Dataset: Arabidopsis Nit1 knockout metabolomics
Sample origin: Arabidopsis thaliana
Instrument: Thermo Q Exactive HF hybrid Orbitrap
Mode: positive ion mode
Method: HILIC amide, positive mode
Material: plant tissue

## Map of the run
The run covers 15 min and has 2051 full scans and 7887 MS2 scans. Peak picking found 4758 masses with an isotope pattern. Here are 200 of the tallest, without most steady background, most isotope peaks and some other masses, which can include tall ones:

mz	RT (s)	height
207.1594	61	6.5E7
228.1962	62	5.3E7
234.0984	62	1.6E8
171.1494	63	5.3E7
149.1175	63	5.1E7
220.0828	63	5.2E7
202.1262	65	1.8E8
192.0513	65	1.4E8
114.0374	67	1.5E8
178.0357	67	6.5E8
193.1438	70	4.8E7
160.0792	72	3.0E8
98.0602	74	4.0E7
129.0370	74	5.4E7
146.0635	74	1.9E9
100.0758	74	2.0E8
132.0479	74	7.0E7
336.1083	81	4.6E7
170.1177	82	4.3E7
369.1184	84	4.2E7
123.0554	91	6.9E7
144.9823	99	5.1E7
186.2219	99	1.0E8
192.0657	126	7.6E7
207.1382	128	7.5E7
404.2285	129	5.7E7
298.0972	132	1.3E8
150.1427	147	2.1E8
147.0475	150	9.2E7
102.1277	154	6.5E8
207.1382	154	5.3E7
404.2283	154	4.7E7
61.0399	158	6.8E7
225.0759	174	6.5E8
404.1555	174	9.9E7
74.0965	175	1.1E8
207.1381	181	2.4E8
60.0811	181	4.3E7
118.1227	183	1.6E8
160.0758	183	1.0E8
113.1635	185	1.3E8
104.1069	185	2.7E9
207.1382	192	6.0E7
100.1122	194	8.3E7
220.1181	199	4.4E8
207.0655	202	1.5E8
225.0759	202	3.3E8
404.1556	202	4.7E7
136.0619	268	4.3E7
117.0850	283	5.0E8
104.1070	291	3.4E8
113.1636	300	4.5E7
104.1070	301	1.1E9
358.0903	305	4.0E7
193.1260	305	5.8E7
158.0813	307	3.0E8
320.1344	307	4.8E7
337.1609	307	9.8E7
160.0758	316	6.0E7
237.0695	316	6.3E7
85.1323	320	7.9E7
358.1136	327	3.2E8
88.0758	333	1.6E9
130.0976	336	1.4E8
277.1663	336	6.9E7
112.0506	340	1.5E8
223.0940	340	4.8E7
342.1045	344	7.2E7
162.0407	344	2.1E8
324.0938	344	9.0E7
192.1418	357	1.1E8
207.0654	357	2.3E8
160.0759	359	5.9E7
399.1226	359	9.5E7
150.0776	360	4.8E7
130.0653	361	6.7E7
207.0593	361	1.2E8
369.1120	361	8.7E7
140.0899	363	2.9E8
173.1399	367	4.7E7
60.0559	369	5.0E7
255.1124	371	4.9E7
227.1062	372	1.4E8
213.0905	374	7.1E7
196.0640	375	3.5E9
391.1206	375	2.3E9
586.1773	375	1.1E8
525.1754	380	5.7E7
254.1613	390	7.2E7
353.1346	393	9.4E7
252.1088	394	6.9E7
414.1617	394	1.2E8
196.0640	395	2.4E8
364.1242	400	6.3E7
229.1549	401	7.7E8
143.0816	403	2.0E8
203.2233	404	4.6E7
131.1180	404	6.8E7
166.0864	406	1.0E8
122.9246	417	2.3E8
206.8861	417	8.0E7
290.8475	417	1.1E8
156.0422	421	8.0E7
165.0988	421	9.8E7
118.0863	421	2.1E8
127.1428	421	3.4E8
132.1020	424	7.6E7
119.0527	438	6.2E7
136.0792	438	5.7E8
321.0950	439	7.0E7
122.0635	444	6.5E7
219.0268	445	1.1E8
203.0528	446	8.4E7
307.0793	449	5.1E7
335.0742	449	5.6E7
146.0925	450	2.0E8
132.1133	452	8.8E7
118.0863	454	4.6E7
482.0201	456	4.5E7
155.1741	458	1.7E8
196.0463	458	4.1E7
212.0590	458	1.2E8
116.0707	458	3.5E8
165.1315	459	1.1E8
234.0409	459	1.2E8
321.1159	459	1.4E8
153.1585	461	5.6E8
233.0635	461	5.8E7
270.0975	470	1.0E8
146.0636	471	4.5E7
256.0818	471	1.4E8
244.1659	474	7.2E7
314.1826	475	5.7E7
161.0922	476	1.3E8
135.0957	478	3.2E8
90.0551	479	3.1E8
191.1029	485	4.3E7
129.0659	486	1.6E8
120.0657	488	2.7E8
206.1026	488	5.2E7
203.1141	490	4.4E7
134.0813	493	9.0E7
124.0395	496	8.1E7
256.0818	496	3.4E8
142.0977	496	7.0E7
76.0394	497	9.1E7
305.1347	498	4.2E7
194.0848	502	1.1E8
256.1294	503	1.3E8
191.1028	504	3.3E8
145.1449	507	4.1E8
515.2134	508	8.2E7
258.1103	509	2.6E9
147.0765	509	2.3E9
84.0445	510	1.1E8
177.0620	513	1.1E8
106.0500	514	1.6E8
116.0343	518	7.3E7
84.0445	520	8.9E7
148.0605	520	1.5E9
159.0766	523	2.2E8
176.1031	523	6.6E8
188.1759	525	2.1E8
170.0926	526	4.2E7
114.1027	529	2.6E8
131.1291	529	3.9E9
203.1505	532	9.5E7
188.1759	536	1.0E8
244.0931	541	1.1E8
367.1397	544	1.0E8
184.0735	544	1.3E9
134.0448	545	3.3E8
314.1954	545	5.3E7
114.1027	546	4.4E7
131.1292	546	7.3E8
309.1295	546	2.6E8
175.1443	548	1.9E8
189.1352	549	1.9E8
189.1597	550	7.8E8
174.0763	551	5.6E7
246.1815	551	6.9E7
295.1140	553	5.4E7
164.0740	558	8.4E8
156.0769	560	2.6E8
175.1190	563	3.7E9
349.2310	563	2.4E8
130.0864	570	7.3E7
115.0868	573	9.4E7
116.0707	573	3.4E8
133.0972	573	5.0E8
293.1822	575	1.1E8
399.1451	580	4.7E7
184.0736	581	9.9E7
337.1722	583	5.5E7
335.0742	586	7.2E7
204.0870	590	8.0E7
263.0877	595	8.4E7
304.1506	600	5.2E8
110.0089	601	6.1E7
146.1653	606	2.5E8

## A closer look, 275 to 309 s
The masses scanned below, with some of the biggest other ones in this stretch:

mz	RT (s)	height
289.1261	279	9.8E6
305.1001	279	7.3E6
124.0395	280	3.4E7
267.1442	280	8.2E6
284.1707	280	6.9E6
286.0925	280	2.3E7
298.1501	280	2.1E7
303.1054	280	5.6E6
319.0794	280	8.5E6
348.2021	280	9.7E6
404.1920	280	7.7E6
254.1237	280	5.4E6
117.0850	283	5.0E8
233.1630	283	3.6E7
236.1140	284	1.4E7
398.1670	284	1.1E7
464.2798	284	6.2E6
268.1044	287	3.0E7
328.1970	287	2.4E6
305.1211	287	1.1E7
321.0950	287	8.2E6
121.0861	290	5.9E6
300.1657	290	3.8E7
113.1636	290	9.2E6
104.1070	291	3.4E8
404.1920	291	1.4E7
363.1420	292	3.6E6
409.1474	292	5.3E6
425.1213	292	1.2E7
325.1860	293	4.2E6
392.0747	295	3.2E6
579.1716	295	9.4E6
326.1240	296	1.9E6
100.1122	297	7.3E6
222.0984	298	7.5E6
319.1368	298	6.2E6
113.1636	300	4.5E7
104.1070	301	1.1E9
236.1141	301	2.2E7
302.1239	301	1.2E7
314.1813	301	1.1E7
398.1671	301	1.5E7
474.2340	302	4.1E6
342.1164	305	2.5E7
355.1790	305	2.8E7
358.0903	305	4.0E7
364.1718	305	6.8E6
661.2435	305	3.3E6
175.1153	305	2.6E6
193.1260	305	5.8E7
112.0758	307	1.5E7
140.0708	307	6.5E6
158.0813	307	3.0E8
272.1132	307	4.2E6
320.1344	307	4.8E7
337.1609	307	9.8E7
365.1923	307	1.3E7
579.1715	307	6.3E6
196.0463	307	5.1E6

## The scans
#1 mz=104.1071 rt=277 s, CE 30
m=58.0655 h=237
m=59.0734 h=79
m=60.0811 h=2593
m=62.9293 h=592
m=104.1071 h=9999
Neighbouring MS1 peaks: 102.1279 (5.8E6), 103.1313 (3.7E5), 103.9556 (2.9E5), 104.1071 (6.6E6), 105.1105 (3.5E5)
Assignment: [M]+ of C5H14NO: Choline, C[N+](C)(C)CCO. Likely class: Organonitrogen compounds.
Assigned peaks: m/z 58.0655 C3H8N+ dimethyliminium | m/z 60.0811 C3H10N+ protonated trimethylamine | m/z 104.1071 C5H14NO+ (precursor)
Ranked candidates for C5H14NO [M]+: Choline, C[N+](C)(C)CCO (0.92) | none of these (0.08)

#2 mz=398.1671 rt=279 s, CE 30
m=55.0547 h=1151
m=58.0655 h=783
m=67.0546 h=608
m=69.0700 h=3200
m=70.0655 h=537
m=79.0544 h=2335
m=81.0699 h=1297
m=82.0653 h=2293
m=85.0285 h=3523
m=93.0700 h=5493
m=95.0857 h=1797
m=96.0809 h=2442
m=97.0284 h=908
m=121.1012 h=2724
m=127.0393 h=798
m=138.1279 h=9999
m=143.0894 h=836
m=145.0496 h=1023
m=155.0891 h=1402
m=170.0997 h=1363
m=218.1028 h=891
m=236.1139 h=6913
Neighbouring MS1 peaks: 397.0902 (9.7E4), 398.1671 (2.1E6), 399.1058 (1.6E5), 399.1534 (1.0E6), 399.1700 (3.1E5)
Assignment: Tentatively 8-methylthiooctylglucosinolate, CSCCCCCCCCC(=NO)SC1OC(CO)C(O)C(O)C1O or a related isomer (C16H31NO6S2, [M+H]+). Likely class: Organooxygen compounds.
Assigned peaks: m/z 55.0547 C4H7+ | m/z 58.0655 C3H8N+ | m/z 67.0546 C5H7+ | m/z 69.0700 C5H9+ | m/z 70.0655 C4H8N+ | m/z 79.0544 C6H7+ | m/z 81.0699 C6H9+ | m/z 82.0653 C5H8N+ | m/z 85.0285 C4H5O2+ | m/z 93.0700 C7H9+ | m/z 95.0857 C7H11+ | m/z 96.0809 C6H10N+ | m/z 97.0284 C5H5O2+ | m/z 121.1012 C9H13+ | m/z 127.0393 C6H7O3+ | m/z 138.1279 C9H16N+ | m/z 143.0894 C8H15S+ | m/z 145.0496 C6H9O4+ | m/z 155.0891 C9H15S+ | m/z 170.0997 C9H16NS+ | m/z 236.1139 C10H22NOS2+
Ranked candidates for C16H31NO6S2 [M+H]+: 8-methylthiooctylglucosinolate, CSCCCCCCCCC(=NO)SC1OC(CO)C(O)C(O)C1O (0.32) | none of these (0.68)

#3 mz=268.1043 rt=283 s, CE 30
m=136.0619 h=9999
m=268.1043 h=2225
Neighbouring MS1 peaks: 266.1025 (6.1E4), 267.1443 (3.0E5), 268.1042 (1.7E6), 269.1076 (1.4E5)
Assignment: [M+H]+ of C10H13N5O4, probably Adenosine, Nc1ncnc2c1ncn2C1OC(CO)C(O)C1O. This scan alone may not settle the call.
Assigned peaks: m/z 136.0619 C5H6N5+ protonated adenine | m/z 268.1043 C10H14N5O4+ (precursor)
Ranked candidates for C10H13N5O4 [M+H]+: Adenosine, Nc1ncnc2c1ncn2C1OC(CO)C(O)C1O (0.73) | none of these (0.27)

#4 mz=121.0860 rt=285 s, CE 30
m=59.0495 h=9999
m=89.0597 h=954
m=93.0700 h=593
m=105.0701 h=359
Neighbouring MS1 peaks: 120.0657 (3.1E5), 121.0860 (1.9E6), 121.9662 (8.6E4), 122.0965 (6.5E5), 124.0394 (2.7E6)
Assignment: Tentatively 2-(2-Methoxyethoxy)ethanol, COCCOCCO (C5H12O3, [M+H]+). Likely class: Organooxygen compounds.
Assigned peaks: m/z 59.0495 C3H7O+ (C2H6O2 lost) | m/z 89.0597 C4H9O2+ (CH4O lost)
Ranked candidates for C5H12O3 [M+H]+: 2-(2-Methoxyethoxy)ethanol, COCCOCCO (0.64) | none of these (0.36)

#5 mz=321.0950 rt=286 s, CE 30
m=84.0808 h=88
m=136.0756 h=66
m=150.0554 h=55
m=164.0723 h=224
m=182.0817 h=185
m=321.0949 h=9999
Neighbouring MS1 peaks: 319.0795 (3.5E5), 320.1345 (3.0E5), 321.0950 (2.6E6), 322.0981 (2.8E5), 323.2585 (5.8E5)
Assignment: Fragments with one fitting formula: 136.0756 C8H10NO+, 84.0808 C5H10N+.

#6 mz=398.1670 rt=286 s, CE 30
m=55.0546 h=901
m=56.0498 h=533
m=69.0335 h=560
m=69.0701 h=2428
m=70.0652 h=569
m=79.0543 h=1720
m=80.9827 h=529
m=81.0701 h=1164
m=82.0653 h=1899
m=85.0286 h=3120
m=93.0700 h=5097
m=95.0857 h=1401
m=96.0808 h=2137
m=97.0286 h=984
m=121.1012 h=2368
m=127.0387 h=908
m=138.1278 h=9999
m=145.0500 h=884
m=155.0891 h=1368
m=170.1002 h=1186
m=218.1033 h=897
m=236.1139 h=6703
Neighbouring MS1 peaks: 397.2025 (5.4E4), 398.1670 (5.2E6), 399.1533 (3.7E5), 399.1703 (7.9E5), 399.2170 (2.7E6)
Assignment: Tentatively 8-methylthiooctylglucosinolate, CSCCCCCCCCC(=NO)SC1OC(CO)C(O)C(O)C1O or a related isomer (C16H31NO6S2, [M+H]+). Likely class: Organooxygen compounds.
Assigned peaks: m/z 55.0546 C4H7+ | m/z 56.0498 C3H6N+ | m/z 69.0335 C4H5O+ | m/z 69.0701 C5H9+ | m/z 70.0652 C4H8N+ | m/z 79.0543 C6H7+ | m/z 81.0701 C6H9+ | m/z 82.0653 C5H8N+ | m/z 85.0286 C4H5O2+ | m/z 93.0700 C7H9+ | m/z 95.0857 C7H11+ | m/z 96.0808 C6H10N+ | m/z 97.0286 C5H5O2+ | m/z 121.1012 C9H13+ | m/z 127.0387 C6H7O3+ | m/z 138.1278 C9H16N+ | m/z 145.0500 C6H9O4+ | m/z 155.0891 C9H15S+ | m/z 170.1002 C9H16NS+ | m/z 218.1033 C10H20NS2+ | m/z 236.1139 C10H22NOS2+
Ranked candidates for C16H31NO6S2 [M+H]+: 8-methylthiooctylglucosinolate, CSCCCCCCCCC(=NO)SC1OC(CO)C(O)C(O)C1O (0.32) | none of these (0.68)

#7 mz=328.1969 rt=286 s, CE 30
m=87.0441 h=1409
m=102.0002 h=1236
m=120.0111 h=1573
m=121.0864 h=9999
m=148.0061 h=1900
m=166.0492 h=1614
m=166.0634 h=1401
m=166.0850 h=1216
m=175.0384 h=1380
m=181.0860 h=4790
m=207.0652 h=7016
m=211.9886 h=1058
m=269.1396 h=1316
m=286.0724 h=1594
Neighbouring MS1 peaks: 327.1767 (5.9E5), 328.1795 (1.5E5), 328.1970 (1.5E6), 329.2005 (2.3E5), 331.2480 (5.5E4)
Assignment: Fragments with one fitting formula: 121.0864 C5H13O3+, 87.0441 C4H7O2+.

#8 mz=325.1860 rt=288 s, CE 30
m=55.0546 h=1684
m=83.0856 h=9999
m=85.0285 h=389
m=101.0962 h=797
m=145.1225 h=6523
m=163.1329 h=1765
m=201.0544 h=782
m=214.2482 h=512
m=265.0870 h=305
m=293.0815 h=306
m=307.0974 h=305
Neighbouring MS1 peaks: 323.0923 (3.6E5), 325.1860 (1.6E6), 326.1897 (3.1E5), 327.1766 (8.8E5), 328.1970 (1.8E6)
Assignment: Ion C14H29O8+, likely [M+H]+ of C14H28O8; structure open.
Assigned peaks: m/z 55.0546 C4H7+ | m/z 83.0856 C6H11+ | m/z 101.0962 C6H13O+ | m/z 145.1225 C8H17O2+ | m/z 163.1329 C8H19O3+

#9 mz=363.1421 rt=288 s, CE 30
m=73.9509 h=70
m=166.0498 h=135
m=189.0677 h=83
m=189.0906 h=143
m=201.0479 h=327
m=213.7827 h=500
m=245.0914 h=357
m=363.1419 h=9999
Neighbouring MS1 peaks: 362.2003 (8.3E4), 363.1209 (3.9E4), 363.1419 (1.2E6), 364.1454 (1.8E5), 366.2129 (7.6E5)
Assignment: Elutes with scan 8, and together they fit one molecule, C14H28O8, as [M+H]+ there and [M+K]+ here. So this ion is probably C14H28KO8+.

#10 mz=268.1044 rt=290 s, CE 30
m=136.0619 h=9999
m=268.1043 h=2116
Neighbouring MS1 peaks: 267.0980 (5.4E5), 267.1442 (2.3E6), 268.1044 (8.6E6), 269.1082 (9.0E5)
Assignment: [M+H]+ of C10H13N5O4; probably Adenosine, Nc1ncnc2c1ncn2C1OC(CO)C(O)C1O or a near isomer. Likely class: Purine nucleosides.
Assigned peaks: m/z 136.0619 C5H6N5+ | m/z 268.1043 C10H14N5O4+ (precursor)
Ranked candidates for C10H13N5O4 [M+H]+: Adenosine, Nc1ncnc2c1ncn2C1OC(CO)C(O)C1O (0.48) | none of these (0.52)

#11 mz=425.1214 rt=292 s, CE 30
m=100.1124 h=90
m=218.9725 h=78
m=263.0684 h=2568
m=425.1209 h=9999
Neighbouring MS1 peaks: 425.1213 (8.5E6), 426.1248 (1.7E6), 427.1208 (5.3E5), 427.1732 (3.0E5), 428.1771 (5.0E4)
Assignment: Ion C18H26KO9+, likely [M+K]+ of C18H26O9; structure open. Another ion of the same compound would help confirm this.
Assigned peaks: m/z 263.0684 C12H16KO4+ | m/z 425.1209 C18H26KO9+ (precursor)

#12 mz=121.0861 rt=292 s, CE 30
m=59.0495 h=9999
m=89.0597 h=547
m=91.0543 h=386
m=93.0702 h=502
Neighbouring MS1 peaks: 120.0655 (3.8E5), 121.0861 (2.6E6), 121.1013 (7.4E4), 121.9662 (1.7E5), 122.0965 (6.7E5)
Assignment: Tentatively 2-(2-Methoxyethoxy)ethanol, COCCOCCO (C5H12O3, [M+H]+). Likely class: Organooxygen compounds.
Assigned peaks: m/z 59.0495 C3H7O+ (C2H6O2 lost) | m/z 89.0597 C4H9O2+ (CH4O lost)
Ranked candidates for C5H12O3 [M+H]+: 2-(2-Methoxyethoxy)ethanol, COCCOCCO (0.64) | none of these (0.36)

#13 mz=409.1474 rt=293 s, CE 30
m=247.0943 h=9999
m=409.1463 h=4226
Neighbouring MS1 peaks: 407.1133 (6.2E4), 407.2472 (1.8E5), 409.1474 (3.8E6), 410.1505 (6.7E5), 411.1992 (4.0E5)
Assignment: Comes out with scan 11, and together they fit one molecule, C18H26O9, as [M+K]+ there and [M+Na]+ here. That would make the ion C18H26NaO9+.
Assigned peaks: m/z 247.0943 C12H16NaO4+ | m/z 409.1463 C18H26NaO9+ (precursor)

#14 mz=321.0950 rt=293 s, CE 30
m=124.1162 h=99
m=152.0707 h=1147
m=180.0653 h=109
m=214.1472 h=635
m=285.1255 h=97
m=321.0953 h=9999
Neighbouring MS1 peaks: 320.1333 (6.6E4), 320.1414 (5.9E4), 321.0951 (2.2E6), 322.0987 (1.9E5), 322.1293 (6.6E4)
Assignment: Composition C11H22KO8+; not identified further. Another ion of the same compound would help confirm this.

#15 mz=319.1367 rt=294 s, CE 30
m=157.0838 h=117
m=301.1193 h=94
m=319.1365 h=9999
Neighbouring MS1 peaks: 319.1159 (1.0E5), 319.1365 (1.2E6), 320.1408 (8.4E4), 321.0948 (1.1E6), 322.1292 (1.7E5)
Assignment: Composition C12H24NaO8+; not identified further. This scan alone may not settle the call.
Assigned peaks: m/z 157.0838 C6H14NaO3+ | m/z 319.1365 C12H24NaO8+ (precursor)

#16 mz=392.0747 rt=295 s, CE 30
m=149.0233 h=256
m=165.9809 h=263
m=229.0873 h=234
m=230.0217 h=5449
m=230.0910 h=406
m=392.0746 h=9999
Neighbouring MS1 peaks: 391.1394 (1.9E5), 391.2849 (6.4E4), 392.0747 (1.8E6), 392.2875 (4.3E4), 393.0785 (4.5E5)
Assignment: Ion C16H19KNO8+, likely [M+K]+ of C16H19NO8; structure open. Another ion of the same compound would help confirm this.
Assigned peaks: m/z 149.0233 C8H5O3+ | m/z 230.0217 C10H9KNO3+ | m/z 392.0746 C16H19KNO8+ (precursor)

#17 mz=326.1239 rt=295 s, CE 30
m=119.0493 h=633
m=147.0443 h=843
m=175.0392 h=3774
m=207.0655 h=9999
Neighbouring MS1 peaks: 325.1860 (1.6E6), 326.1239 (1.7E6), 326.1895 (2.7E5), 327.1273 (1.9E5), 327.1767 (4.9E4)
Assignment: Composition C15H20NO7+; not identified further.
Assigned peaks: m/z 119.0493 C8H7O+ | m/z 147.0443 C9H7O2+ | m/z 175.0392 C10H7O3+ | m/z 207.0655 C11H11O4+

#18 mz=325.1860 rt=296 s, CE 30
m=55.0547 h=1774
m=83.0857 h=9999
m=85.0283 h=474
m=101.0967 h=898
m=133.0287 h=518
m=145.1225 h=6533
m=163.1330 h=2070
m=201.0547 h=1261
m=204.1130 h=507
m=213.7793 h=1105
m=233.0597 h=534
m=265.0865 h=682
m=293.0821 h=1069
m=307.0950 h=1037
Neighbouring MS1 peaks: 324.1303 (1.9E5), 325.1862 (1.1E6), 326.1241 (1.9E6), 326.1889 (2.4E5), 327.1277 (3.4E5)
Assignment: Ion C14H29O8+, likely [M+H]+ of C14H28O8; structure open.
Assigned peaks: m/z 55.0547 C4H7+ | m/z 83.0857 C6H11+ | m/z 85.0283 C4H5O2+ | m/z 101.0967 C6H13O+ | m/z 133.0287 C8H5O2+ | m/z 145.1225 C8H17O2+ | m/z 163.1330 C8H19O3+

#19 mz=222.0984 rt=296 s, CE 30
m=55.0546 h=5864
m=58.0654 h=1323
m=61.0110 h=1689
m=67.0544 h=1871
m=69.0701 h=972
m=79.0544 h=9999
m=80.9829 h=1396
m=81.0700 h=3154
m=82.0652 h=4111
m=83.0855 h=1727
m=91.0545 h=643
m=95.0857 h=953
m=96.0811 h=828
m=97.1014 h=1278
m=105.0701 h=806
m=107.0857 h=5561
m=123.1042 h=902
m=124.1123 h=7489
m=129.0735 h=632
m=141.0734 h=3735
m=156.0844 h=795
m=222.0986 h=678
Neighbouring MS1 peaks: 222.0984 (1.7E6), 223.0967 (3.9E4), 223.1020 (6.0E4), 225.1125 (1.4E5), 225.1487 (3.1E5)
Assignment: Best ion formula, uncertain: C9H20NOS2+.
Assigned peaks: m/z 55.0546 C4H7+ | m/z 58.0654 C3H8N+ | m/z 61.0110 C2H5S+ | m/z 67.0544 C5H7+ | m/z 69.0701 C5H9+ | m/z 79.0544 C6H7+ | m/z 80.9829 CH5S2+ | m/z 81.0700 C6H9+ | m/z 82.0652 C5H8N+ | m/z 83.0855 C6H11+ | m/z 91.0545 C7H7+ | m/z 95.0857 C7H11+ | m/z 96.0811 C6H10N+ | m/z 97.1014 C7H13+ | m/z 105.0701 C8H9+ | m/z 107.0857 C8H11+ | m/z 124.1123 C8H14N+ | m/z 129.0735 C7H13S+ (C2H7NOS lost) | m/z 141.0734 C8H13S+ | m/z 156.0844 C8H14NS+ | m/z 222.0986 C9H20NOS2+ (precursor)
Ranked candidates for C9H19NOS2 [M+H]+: N-hydroxy-8-methylsulfanyloctanethioamide, CSCCCCCCCC(S)=NO (in silico) (0.12) | none of these (0.88)

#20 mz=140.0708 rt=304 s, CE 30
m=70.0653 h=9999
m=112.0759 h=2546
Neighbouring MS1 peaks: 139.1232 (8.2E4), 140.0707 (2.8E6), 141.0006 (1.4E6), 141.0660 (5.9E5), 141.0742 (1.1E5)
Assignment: Composition C7H10NO2+; not identified further. Likely class: Carboxylic acids and derivatives. Possibly formed in the source.
Assigned peaks: m/z 70.0653 C4H8N+ (C3H2O2 lost) | m/z 112.0759 C6H10NO+ (CO lost)

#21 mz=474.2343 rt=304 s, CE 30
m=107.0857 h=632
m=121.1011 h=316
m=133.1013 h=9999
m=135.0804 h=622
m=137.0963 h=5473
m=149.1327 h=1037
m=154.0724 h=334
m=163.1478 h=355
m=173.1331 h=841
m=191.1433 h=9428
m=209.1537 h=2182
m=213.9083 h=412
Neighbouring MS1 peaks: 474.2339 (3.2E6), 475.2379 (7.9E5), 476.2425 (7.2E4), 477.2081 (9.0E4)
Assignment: Ion C22H36NO10+, likely [M+NH4]+ of C22H32O10; structure open. Likely class: Fatty Acyls.
Assigned peaks: m/z 107.0857 C8H11+ | m/z 133.1013 C10H13+ | m/z 135.0804 C9H11O+ | m/z 137.0963 C9H13O+ | m/z 149.1327 C11H17+ | m/z 173.1331 C13H17+ | m/z 191.1433 C13H19O+ | m/z 209.1537 C13H21O2+
Ranked candidates for C22H32O10 [M+NH4]+: CC1=CC(=O)CC(C)(C)C1C=CC(C)OC1OC(COC(=O)CC(=O)O)C(O)C(O)C1O (in silico) (0.18) | none of these (0.82)

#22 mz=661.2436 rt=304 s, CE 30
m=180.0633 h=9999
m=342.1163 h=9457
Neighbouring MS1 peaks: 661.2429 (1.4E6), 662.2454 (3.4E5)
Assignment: Ion C26H42N2NaO16+, likely [2M+Na]+ of C13H21NO8; structure open. Likely class: Carboxylic acids and derivatives. Another ion of the same compound would help confirm this.
Assigned peaks: m/z 180.0633 C7H11NNaO3+ | m/z 342.1163 C13H21NNaO8+

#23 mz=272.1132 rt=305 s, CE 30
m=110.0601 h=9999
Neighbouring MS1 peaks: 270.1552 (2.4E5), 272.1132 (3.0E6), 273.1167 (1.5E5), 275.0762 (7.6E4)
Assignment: Ion C12H18NO6+, likely [M+H]+ of C12H17NO6; structure open. This scan alone may not settle the call.
Assigned peaks: m/z 110.0601 C6H8NO+
Ranked candidates for C12H17NO6 [M+H]+: P-aminophenyl-alpha-galactopyranoside, Nc1ccc(OC2OC(CO)C(O)C(O)C2O)cc1 (0.12) | none of these (0.88)

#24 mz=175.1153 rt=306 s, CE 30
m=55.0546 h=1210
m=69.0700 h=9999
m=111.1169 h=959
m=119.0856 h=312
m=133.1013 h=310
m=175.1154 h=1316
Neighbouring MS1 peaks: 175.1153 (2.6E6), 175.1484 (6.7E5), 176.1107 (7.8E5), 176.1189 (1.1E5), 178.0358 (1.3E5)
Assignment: Composition C9H19OS+; not identified further.
Assigned peaks: m/z 55.0546 C4H7+ | m/z 69.0700 C5H9+ | m/z 111.1169 C8H15+ (CH4OS lost) | m/z 175.1154 C9H19OS+ (precursor)

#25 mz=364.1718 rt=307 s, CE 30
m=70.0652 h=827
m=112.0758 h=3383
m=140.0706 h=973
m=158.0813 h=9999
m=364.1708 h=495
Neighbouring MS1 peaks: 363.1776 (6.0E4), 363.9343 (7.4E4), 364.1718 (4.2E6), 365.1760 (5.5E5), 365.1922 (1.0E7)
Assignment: Level 4: C14H25N3O8 | [M+H]+.
Assigned peaks: m/z 70.0652 C4H8N+ | m/z 112.0758 C6H10NO+ | m/z 140.0706 C7H10NO2+ | m/z 158.0813 C7H12NO3+ | m/z 364.1708 C14H26N3O8+ (precursor)

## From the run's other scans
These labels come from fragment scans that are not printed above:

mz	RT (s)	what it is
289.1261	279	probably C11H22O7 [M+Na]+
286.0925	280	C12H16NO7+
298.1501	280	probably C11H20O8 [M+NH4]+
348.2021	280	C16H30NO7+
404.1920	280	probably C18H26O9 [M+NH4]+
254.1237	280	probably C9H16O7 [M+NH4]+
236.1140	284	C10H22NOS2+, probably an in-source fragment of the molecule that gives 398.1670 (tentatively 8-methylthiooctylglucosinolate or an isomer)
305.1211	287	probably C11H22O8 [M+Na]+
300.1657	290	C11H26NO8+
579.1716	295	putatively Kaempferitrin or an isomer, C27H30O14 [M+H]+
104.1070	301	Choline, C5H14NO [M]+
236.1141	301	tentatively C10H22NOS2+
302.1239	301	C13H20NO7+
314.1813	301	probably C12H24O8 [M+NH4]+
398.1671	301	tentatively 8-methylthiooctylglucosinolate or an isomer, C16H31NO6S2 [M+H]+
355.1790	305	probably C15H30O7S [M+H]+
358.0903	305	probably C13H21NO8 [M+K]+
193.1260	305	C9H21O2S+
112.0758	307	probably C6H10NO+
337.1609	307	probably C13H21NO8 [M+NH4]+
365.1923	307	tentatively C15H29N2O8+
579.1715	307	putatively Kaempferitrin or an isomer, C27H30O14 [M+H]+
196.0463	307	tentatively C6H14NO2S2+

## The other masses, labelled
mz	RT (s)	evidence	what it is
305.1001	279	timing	probably [M+K]+ of the molecule that gives 289.1261 (C11H22O7)
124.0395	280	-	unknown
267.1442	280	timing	probably [M+H]+ of the molecule that gives 289.1261 (C11H22O7)
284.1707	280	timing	probably [M+NH4]+ of the molecule that gives 289.1261 (C11H22O7)
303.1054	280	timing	probably [M+Na]+ of the molecule that gives 298.1501 (C11H20O8)
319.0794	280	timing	probably [M+K]+ of the molecule that gives 298.1501 (C11H20O8)
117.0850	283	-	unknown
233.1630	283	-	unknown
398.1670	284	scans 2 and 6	tentatively 8-methylthiooctylglucosinolate or an isomer, C16H31NO6S2 [M+H]+
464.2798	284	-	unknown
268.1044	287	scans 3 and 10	likely Adenosine, C10H13N5O4 [M+H]+
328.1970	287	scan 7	unknown
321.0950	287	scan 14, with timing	probably [M+K]+ of the molecule that gives 305.1211 (C11H22O8)
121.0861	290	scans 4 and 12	tentatively 2-(2-Methoxyethoxy)ethanol, C5H12O3 [M+H]+, usually a lab contaminant
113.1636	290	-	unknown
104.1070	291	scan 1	Choline, C5H14NO [M]+
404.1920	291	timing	probably [M+NH4]+ of the molecule that gives 425.1213 (C18H26O9)
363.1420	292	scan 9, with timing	probably [M+K]+ of the molecule that gives 325.1860 (C14H28O8)
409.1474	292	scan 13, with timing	probably [M+Na]+ of the molecule that gives 425.1213 (C18H26O9)
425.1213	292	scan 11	probably C18H26O9 [M+K]+
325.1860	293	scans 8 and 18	probably C14H28O8 [M+H]+
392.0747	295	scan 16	probably C16H19NO8 [M+K]+
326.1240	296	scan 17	C15H20NO7+
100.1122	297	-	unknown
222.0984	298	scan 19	tentatively C9H20NOS2+
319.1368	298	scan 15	probably C12H24NaO8+
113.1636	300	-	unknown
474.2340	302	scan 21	probably C22H32O10 [M+NH4]+
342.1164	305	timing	probably [M+Na]+ of the molecule that gives 358.0903 (C13H21NO8)
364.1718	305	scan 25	probably C14H25N3O8 [M+H]+
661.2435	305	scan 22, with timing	probably [2M+Na]+ of the molecule that gives 358.0903 (C13H21NO8)
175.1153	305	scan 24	C9H19OS+
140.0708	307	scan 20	C7H10NO2+
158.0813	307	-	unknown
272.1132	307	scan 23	probably C12H17NO6 [M+H]+
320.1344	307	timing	probably [M+H]+ of the molecule that gives 337.1609 (C13H21NO8)

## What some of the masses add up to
- At 279 s, 4 masses probably come from one molecule, C11H22O7: 289.1261 [M+Na]+, 267.1442 [M+H]+, 284.1707 [M+NH4]+ and 305.1001 [M+K]+.
- At 280 s, 3 masses probably come from one molecule, C11H20O8: 298.1501 [M+NH4]+, 303.1054 [M+Na]+ and 319.0794 [M+K]+.
- At 284 s, 2 masses probably come from one molecule, tentatively 8-methylthiooctylglucosinolate or an isomer (C16H31NO6S2): 398.1670 [M+H]+ and 236.1140 fragment.
- At 287 s, 2 masses probably come from one molecule, C11H22O8: 305.1211 [M+Na]+ and 321.0950 [M+K]+.
- At 292 s, 3 masses probably come from one molecule, C18H26O9: 425.1213 [M+K]+, 409.1474 [M+Na]+ and 404.1920 [M+NH4]+.
- At 293 s, 2 masses probably come from one molecule, C14H28O8: 325.1860 [M+H]+ and 363.1420 [M+K]+.
- At 305 s, 3 masses probably come from one molecule, C13H21NO8: 358.0903 [M+K]+, 342.1164 [M+Na]+ and 661.2435 [2M+Na]+.
- At 307 s, 2 masses probably come from one molecule, C13H21NO8: 337.1609 [M+NH4]+ and 320.1344 [M+H]+.